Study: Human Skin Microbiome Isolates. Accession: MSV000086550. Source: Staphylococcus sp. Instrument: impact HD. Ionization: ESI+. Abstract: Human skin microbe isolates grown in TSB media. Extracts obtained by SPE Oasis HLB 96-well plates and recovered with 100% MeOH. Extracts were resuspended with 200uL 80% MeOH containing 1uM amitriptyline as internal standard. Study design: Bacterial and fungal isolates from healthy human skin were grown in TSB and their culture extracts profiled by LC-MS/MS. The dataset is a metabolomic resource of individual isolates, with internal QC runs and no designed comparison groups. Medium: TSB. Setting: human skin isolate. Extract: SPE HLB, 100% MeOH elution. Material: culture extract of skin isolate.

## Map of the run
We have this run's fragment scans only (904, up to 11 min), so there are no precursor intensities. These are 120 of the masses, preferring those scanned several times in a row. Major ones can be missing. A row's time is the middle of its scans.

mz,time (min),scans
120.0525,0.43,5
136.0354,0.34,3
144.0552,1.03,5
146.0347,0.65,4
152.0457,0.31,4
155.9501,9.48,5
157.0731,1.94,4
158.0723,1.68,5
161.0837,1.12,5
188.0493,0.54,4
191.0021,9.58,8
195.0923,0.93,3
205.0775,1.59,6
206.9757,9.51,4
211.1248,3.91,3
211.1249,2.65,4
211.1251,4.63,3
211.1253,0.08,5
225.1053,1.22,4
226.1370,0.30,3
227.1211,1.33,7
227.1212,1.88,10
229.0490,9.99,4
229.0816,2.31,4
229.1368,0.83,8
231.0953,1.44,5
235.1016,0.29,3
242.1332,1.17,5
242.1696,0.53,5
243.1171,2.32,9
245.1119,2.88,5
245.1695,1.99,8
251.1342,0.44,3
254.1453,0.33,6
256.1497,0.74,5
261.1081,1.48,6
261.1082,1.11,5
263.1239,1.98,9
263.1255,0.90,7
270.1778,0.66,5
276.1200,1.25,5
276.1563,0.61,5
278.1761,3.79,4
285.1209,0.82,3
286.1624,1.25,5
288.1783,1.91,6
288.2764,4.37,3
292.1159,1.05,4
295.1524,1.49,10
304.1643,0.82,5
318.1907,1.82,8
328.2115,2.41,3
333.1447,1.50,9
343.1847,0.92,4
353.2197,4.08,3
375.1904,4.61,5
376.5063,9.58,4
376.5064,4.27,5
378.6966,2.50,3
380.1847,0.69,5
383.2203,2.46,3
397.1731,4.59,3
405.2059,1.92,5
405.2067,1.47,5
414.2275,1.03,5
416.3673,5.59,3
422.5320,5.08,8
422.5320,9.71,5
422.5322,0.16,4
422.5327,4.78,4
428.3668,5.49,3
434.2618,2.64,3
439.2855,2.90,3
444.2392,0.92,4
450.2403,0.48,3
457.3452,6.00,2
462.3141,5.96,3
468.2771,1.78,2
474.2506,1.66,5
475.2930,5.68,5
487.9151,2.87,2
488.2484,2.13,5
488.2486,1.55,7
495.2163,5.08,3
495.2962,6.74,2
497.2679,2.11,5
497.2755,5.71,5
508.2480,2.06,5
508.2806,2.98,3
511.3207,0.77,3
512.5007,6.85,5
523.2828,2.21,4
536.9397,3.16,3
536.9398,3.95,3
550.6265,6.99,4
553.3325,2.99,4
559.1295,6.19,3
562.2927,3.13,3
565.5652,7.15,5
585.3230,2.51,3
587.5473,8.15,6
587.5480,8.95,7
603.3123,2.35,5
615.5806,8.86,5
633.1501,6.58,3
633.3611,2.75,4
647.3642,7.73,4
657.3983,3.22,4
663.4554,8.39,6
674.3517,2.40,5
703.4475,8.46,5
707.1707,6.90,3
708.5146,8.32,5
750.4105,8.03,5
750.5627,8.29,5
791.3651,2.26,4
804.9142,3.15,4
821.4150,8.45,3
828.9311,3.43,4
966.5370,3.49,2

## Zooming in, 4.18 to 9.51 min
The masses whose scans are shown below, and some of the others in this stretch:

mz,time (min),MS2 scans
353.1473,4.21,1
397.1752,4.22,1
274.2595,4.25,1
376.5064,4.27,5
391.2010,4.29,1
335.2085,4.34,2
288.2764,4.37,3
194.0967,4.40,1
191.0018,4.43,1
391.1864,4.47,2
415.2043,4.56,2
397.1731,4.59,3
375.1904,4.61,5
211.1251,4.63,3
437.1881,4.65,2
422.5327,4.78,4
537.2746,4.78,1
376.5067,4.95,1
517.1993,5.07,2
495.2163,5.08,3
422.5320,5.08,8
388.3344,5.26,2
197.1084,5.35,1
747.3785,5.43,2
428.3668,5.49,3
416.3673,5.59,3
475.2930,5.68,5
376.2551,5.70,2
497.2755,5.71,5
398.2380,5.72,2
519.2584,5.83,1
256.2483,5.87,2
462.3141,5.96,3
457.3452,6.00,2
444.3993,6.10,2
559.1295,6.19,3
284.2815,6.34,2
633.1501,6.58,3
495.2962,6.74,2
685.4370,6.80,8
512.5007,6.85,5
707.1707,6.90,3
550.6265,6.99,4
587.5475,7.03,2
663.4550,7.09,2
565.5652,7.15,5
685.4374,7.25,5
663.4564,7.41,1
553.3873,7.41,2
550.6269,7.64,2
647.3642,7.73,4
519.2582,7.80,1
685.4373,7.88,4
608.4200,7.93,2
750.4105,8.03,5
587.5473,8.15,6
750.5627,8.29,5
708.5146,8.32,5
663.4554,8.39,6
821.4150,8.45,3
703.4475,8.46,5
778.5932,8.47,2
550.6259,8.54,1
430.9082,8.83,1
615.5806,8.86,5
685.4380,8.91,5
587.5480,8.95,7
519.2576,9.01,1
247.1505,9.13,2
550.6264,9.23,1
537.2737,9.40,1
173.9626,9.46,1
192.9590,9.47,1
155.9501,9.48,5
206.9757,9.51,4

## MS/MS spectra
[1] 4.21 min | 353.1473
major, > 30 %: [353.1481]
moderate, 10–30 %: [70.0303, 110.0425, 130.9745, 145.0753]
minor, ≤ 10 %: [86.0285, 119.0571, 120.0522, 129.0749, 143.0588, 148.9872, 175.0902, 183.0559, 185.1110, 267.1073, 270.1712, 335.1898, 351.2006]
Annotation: Ion formula probably C18H22N2NaO4+. A better scan would help confirm this.

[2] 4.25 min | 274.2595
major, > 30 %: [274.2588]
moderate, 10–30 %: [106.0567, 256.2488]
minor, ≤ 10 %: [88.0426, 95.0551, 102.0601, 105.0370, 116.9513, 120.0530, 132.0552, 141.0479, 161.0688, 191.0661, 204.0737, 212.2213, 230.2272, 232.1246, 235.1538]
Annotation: Mass differences fit H2O to 256.2488.

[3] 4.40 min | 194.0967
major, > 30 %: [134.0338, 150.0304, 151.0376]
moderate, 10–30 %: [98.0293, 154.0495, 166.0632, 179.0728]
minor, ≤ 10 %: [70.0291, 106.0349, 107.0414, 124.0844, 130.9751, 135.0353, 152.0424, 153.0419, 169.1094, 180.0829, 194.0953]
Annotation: Unassigned.

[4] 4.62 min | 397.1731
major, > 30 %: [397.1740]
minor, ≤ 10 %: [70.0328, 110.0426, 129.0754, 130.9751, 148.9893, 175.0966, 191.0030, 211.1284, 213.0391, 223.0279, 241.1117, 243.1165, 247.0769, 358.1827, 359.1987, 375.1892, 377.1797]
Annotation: Ion formula probably C20H26N2NaO5+. A better scan would help confirm this.

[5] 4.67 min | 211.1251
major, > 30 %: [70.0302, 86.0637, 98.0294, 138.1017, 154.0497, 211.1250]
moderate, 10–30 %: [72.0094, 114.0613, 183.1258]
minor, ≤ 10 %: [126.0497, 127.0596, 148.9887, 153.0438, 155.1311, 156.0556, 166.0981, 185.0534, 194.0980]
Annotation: No annotation.

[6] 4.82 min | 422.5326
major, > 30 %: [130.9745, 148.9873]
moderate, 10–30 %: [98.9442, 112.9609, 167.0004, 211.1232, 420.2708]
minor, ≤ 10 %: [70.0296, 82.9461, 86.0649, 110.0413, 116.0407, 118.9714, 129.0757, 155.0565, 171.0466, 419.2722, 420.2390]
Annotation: Likely inorganic or metal-containing ion.

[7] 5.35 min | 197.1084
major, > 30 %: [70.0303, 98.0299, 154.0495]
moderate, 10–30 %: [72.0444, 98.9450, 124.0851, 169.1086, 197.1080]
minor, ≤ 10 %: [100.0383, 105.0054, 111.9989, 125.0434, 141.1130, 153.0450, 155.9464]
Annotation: Unassigned.

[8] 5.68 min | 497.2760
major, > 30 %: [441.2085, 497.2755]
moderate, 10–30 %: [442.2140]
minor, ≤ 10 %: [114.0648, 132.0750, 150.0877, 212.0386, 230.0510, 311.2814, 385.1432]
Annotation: Ion formula probably C26H34N8NaO+. A better scan would help confirm this.

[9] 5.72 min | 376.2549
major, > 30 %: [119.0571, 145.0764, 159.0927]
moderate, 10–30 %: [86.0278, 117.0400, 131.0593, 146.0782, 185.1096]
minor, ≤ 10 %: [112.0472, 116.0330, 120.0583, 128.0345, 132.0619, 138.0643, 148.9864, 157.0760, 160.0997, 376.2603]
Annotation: Fragments with one fitting formula: 157.0760 C10H9N2+, 145.0764 C9H9N2+.

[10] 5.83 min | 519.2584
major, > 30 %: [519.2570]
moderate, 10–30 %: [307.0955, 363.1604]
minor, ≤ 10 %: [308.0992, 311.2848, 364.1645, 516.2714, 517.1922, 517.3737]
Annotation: Ion formula probably C27H36N4NaO5+. Another ion of the same compound would help confirm this.

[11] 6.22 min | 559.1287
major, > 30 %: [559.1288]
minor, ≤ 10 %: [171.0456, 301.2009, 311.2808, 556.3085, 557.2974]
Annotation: Ion formula probably C26H25ClN6NaO3S+. A better scan would help confirm this.

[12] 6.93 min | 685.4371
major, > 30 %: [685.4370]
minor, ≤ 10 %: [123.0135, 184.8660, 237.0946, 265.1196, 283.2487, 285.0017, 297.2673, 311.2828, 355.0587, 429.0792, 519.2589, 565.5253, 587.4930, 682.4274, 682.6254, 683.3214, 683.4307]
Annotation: Ion formula C42H63NaO4P+; adduct and structure open. Another ion of the same compound would help confirm this.

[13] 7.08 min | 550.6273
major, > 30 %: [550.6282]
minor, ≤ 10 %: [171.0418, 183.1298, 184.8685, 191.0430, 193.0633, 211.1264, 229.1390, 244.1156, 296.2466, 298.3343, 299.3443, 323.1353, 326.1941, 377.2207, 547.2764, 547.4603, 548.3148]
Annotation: Likely inorganic or metal-containing ion. A better scan would help confirm this.

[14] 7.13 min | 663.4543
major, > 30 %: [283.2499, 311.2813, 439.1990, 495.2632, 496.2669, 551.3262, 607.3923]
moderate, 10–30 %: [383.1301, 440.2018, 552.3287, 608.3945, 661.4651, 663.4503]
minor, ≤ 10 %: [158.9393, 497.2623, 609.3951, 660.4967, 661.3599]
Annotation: Ion formula C42H64O4P+; adduct and structure open. A better scan would help confirm this.

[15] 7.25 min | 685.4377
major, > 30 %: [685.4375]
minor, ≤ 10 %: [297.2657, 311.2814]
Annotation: Ion formula probably C37H67O7P2+. A better scan would help confirm this.

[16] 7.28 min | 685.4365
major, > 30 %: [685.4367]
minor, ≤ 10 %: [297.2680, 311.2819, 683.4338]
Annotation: Ion formula probably C37H67O7P2+. A better scan would help confirm this.

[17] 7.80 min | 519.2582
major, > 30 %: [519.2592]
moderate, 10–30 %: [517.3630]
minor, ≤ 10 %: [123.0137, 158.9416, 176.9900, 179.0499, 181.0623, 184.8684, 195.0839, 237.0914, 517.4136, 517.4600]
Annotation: Ion formula probably C27H34F3N4O3+. A better scan would help confirm this.

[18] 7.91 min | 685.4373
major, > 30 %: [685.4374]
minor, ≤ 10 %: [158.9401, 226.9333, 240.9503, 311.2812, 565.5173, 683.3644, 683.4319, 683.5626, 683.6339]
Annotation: Ion formula C42H63NaO4P+; adduct and structure open. Another ion of the same compound would help confirm this.

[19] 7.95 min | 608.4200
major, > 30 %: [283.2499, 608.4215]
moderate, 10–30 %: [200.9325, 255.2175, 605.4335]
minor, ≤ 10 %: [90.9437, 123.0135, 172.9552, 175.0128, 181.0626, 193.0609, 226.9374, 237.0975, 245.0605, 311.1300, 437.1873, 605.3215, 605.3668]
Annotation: Ion formula probably C31H64NO6P2+. A better scan would help confirm this.

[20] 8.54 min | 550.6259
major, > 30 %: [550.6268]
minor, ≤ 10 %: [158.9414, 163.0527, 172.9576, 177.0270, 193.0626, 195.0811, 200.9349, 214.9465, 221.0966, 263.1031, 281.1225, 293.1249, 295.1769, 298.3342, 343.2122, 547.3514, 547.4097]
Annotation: Likely inorganic or metal-containing ion. A better scan would help confirm this.

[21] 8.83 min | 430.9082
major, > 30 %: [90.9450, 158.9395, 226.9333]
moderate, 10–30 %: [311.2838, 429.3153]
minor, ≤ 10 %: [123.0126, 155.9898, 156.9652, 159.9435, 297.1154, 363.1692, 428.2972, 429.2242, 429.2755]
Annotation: Likely inorganic or metal-containing ion.

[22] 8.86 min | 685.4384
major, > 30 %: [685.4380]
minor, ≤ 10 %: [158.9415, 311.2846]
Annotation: [M+Na]+ of C42H63O4P, probably Tris(2,4-di-tert-butylphenyl)phosphate, CC(C)(C)c1ccc(OP(=O)(Oc2ccc(C(C)(C)C)cc2C(C)(C)C)Oc2ccc(C(C)(C)C)cc2C(C)(C)C)c(C(C)(C)C)c1. Class: Organic phosphoric acids and derivatives. Another ion of the same compound would help confirm this.

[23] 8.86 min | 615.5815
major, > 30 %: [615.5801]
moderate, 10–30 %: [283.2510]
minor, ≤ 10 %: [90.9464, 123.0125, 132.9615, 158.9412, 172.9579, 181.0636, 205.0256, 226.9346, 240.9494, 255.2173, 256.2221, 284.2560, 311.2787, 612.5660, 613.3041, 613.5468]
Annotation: Ion formula probably C38H76N2NaO2+. A better scan would help confirm this.

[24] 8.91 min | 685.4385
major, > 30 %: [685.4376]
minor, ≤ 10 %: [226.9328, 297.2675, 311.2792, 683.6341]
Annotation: Ion formula probably C42H63NaO4P+. Another ion of the same compound would help confirm this.

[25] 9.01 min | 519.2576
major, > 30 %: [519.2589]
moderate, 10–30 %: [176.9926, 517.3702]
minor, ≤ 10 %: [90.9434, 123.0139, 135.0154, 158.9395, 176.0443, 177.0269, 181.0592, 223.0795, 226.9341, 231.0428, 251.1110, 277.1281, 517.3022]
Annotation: Ion formula probably C27H34F3N4O3+. A better scan would help confirm this.

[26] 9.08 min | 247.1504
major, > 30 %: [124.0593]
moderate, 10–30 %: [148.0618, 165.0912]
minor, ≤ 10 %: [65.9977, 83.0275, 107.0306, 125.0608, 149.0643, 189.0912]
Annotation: No annotation.

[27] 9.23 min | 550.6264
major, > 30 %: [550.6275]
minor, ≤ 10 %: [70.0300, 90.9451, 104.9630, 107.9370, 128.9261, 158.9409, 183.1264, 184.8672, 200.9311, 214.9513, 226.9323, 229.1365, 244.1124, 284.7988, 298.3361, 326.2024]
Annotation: Likely inorganic or metal-containing ion.

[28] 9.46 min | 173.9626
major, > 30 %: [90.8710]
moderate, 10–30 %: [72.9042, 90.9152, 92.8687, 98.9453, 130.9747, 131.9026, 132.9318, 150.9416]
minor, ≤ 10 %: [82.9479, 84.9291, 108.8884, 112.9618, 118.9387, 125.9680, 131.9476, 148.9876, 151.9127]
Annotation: Likely inorganic or metal-containing ion.

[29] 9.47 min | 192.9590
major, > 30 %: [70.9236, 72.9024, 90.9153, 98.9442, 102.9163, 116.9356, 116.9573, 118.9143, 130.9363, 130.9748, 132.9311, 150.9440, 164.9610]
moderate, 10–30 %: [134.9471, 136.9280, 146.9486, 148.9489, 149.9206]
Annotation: Likely inorganic or metal-containing ion.

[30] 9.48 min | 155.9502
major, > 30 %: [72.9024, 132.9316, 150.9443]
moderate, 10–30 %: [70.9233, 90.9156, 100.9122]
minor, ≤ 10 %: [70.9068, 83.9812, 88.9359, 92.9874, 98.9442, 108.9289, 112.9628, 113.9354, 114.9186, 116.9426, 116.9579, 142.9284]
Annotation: Likely inorganic or metal-containing ion.

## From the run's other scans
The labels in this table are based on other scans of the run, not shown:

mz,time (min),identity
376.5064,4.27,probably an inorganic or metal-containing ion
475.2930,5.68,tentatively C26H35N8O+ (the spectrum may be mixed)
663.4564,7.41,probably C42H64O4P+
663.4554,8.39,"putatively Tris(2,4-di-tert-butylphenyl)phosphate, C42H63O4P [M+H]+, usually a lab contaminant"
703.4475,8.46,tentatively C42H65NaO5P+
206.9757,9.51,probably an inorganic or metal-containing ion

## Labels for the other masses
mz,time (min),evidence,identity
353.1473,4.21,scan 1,tentatively C18H22N2NaO4+
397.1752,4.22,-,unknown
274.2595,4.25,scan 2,unknown
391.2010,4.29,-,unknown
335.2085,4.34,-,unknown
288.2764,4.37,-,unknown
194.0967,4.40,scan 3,unknown
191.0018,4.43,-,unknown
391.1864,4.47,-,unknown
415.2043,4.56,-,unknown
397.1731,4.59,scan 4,tentatively C20H26N2NaO5+
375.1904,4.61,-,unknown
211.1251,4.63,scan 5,unknown
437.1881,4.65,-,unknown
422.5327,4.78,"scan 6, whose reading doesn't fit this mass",unknown
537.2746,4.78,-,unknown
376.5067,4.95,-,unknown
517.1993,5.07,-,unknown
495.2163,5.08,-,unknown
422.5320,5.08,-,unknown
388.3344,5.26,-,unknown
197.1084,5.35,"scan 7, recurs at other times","unknown (perhaps background, or a peak's tail)"
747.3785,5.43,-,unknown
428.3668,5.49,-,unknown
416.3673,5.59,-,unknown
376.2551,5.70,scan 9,unknown
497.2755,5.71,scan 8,tentatively C26H34N8NaO+
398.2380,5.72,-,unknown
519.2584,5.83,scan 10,tentatively C27H36N4NaO5+
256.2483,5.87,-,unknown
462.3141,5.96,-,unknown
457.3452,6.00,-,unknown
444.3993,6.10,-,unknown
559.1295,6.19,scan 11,tentatively C26H25ClN6NaO3S+
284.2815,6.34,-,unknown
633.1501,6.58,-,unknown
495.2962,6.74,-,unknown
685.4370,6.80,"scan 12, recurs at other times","probably C42H63NaO4P+ (perhaps background, or a peak's tail)"
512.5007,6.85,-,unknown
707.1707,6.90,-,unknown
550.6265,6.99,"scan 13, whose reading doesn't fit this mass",unknown
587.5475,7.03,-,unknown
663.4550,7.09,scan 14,probably C42H64O4P+
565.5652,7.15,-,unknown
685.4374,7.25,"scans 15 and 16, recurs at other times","tentatively C37H67O7P2+ (perhaps background, or a peak's tail)"
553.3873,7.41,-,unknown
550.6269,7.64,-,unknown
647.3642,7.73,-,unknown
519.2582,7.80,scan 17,tentatively C27H34F3N4O3+
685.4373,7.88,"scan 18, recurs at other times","probably C42H63NaO4P+ (perhaps background, or a peak's tail)"
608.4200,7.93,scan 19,tentatively C31H64NO6P2+
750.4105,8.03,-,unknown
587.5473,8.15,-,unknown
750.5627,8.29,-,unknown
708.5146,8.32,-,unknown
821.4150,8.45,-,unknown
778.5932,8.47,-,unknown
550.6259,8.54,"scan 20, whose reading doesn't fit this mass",unknown
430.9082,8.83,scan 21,probably an inorganic or metal-containing ion
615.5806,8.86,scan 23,tentatively C38H76N2NaO2+
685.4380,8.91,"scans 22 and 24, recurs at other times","likely Tris(2,4-di-tert-butylphenyl)phosphate, C42H63O4P [M+Na]+, usually a lab contaminant (perhaps background, or a peak's tail)"
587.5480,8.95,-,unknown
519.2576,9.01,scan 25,tentatively C27H34F3N4O3+
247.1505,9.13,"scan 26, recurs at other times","unknown (perhaps background, or a peak's tail)"
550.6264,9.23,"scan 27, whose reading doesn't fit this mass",unknown
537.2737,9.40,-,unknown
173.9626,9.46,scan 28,probably an inorganic or metal-containing ion
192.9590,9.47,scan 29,probably an inorganic or metal-containing ion
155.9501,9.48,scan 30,probably an inorganic or metal-containing ion